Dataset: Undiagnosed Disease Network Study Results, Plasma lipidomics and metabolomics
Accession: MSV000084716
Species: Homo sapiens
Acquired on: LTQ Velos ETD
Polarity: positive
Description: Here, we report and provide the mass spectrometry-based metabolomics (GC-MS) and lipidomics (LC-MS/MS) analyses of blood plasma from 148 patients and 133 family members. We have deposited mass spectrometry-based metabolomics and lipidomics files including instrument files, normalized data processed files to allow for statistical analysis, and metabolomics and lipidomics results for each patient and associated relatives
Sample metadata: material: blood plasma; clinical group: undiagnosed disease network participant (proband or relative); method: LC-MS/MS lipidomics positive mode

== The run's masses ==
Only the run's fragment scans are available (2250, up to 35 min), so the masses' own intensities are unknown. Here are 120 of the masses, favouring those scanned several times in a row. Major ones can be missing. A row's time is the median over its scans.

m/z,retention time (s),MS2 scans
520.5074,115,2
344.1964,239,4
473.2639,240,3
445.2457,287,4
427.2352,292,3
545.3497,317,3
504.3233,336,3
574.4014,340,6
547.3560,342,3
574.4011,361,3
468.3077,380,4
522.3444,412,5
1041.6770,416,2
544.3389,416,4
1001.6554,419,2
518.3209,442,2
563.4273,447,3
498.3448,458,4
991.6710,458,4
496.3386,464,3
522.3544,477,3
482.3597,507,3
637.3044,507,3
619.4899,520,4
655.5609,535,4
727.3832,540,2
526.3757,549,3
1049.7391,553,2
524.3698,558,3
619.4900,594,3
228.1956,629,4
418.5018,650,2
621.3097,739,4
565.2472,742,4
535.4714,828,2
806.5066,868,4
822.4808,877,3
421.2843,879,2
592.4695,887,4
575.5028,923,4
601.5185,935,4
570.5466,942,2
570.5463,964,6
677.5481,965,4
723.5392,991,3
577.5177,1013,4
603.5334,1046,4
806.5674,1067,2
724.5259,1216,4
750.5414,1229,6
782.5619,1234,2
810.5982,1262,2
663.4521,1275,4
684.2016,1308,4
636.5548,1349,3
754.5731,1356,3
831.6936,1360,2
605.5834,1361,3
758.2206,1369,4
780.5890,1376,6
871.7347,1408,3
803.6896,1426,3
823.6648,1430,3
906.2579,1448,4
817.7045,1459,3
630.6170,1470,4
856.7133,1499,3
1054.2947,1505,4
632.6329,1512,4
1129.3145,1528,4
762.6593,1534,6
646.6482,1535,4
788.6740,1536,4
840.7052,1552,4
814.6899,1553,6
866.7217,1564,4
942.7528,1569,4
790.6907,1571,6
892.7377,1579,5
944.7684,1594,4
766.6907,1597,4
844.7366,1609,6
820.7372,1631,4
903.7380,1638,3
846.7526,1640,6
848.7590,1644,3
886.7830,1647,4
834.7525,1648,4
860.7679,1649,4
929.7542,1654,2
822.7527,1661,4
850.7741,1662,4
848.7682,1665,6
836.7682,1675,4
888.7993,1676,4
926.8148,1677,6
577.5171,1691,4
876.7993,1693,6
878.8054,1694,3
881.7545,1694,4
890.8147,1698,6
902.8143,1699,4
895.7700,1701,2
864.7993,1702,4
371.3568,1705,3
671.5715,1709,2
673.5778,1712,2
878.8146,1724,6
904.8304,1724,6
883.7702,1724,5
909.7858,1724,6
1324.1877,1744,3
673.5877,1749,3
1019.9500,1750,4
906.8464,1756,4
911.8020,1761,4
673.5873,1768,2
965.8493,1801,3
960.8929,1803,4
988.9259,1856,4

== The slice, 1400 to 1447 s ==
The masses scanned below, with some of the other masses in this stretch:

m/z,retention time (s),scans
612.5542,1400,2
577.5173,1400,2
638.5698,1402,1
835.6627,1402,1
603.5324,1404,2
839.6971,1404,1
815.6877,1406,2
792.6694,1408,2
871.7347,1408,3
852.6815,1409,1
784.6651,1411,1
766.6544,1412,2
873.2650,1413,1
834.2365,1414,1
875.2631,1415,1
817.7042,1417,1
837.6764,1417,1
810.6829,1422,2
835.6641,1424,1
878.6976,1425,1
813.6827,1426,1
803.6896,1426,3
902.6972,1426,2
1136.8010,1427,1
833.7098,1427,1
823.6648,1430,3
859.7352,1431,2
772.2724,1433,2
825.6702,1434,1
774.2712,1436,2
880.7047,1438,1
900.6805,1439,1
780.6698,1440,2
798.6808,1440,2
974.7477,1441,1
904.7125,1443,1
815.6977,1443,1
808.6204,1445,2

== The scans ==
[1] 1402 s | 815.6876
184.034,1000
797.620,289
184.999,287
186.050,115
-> Tentative composition C47H94N2O6P+. The selected precursor is its M+2 isotope peak.

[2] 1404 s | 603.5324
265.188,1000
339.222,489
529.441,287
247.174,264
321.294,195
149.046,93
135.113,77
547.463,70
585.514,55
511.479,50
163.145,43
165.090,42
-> Ion formula C39H71O4+; adduct and structure open. A better scan would help confirm this. Much of the strong signal is not assigned to this ion.

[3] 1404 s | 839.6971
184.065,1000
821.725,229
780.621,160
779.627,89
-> Probably SM 44:3;O2, C49H95N2O6P, as [M+H]+. A better scan would help confirm this.

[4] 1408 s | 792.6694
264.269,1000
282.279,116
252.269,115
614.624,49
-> Probably HexCer 42:2;O2, C48H91NO8, as [M+H-H2O]+.
Fragment ions:
  614.624 C42H80NO+ (loss of C6H10O6)
  282.279 C18H36NO+
  264.269 C18H34N+
  252.269 C17H34N+

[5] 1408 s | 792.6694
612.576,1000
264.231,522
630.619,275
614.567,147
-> Tentative composition C48H90NO7+. A better scan would help confirm this.

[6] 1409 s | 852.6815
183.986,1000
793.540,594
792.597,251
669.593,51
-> Tentative composition C50H95NO7P+. A better scan would help confirm this.

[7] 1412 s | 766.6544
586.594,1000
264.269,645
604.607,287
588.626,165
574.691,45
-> Ion formula C46H88NO7+; adduct and structure open.

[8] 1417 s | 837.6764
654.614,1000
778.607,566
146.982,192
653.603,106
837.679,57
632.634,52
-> Probably SM 42:1;O2, C47H95N2O6P, as [M+Na]+.
Fragment ions:
  837.679 precursor
  778.607 C44H86NNaO6P+ (loss of C3H9N)
  654.614 C42H81NNaO2+ (loss of C5H14NO4P)
  632.634 C42H82NO2+
  146.982 C2H5NaO4P+

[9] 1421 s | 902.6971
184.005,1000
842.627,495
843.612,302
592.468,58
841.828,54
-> Tentative composition C54H97NO7P+. A better scan would help confirm this. Much of the strong signal is not assigned to this ion.

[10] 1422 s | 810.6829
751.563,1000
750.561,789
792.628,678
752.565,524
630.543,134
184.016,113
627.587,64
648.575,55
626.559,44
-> Tentative composition C48H92NO8+. A better scan would help confirm this. Much of the strong signal is not assigned to this ion.

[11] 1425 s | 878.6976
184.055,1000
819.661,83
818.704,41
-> Ion formula C52H97NO7P+; adduct and structure open. A better scan would help confirm this. Much of the strong signal is not assigned to this ion.

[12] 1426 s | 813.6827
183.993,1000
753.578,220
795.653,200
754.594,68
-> Tentative composition C47H94N2O6P+. A better scan would help confirm this.

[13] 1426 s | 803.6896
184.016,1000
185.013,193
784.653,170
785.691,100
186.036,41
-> Tentative composition C46H94N2O6P+. The selected precursor is its M+2 isotope peak.

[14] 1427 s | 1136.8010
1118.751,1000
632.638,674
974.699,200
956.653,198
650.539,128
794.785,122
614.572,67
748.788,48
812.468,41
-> C60H114NO18+; most likely C60H113NO18 as [M+H]+. No structure assigned.

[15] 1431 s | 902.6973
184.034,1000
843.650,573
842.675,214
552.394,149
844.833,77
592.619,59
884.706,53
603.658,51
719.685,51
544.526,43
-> Tentative composition C54H97NO7P+. A better scan would help confirm this.

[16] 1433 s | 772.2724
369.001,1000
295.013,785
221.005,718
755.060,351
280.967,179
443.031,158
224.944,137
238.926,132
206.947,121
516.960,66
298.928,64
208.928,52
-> Reads as siloxane background ion. A better scan would help confirm this.

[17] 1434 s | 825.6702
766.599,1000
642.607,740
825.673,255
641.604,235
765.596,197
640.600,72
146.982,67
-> A weak lead: SM 41:1;O2, C46H93N2O6P, [M+Na]+. The selected precursor is its M+2 isotope peak.

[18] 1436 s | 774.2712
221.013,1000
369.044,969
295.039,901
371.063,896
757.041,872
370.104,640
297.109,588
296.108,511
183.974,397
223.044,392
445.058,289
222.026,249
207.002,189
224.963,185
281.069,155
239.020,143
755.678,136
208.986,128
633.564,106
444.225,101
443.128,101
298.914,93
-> Reads as siloxane background ion. A better scan would help confirm this.

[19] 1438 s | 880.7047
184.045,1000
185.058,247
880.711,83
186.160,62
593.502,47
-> Tentative composition C52H97NO7P+. The selected precursor is its M+2 isotope peak.

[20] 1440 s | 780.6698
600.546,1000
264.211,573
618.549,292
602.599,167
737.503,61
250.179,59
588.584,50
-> C47H90NO7+; most likely C47H91NO8 as [M+H-H2O]+. No structure assigned. A better scan would help confirm this.
Fragment ions:
  600.546 C40H72O3+•

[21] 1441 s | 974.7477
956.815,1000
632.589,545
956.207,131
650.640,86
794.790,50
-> Tentative composition C54H104NO13+. Much of the strong signal is not assigned to this ion.

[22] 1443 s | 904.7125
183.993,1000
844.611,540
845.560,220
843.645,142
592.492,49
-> Tentative composition C54H99NO7P+. A better scan would help confirm this.
Fragment ions:
  183.993 C7H5O4P+•

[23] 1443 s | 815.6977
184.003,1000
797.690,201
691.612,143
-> Tentative composition C47H96N2O6P+.

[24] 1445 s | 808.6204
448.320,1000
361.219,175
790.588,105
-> Ion formula C47H87NO7P+; adduct and structure open. A better scan would help confirm this.
Fragment ions:
  790.588 C47H83O7P+•
  448.320 C23H47NO5P+

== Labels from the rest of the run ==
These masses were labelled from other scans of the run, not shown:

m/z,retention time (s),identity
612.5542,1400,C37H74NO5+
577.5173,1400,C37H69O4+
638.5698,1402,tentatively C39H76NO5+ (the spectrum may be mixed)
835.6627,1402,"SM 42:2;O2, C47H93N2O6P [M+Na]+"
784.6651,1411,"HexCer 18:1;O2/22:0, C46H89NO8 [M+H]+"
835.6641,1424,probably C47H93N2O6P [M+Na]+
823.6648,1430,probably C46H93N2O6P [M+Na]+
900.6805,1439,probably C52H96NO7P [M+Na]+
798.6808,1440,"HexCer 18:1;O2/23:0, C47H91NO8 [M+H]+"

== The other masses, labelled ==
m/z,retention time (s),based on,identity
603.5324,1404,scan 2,probably C39H71O4+ (the spectrum may be mixed)
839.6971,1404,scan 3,"likely SM 44:3;O2, C49H95N2O6P [M+H]+"
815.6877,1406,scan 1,perhaps an isotope peak of C47H94N2O6P+
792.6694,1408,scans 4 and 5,"likely HexCer 42:2;O2, C48H91NO8 [M+H-H2O]+"
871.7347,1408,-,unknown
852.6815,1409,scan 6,tentatively C50H95NO7P+
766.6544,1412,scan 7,probably C46H88NO7+
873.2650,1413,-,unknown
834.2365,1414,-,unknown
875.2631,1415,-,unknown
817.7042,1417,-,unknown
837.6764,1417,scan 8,"likely SM 42:1;O2, C47H95N2O6P [M+Na]+"
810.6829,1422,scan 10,tentatively C48H92NO8+ (the spectrum may be mixed)
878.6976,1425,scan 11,probably C52H97NO7P+ (the spectrum may be mixed)
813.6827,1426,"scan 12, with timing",probably [M+H]+ of the molecule that gives 835.6641 (C47H93N2O6P)
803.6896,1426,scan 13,perhaps an isotope peak of C46H94N2O6P+
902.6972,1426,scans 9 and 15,tentatively C54H97NO7P+ (the spectrum may be mixed)
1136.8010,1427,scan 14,probably C60H113NO18 [M+H]+
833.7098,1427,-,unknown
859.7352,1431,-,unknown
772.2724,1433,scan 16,probably a siloxane background ion
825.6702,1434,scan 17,perhaps an isotope peak of C46H93N2NaO6P+
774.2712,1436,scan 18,probably a siloxane background ion
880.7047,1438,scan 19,perhaps an isotope peak of C52H97NO7P+
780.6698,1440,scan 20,probably C47H91NO8 [M+H-H2O]+
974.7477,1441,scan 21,tentatively C54H104NO13+ (the spectrum may be mixed)
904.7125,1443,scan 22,tentatively C54H99NO7P+
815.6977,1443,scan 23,tentatively C47H96N2O6P+
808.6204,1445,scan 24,probably C47H87NO7P+

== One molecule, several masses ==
- At 1424 s, 2 masses probably come from one molecule, C47H93N2O6P: 835.6641 [M+Na]+ and 813.6827 [M+H]+.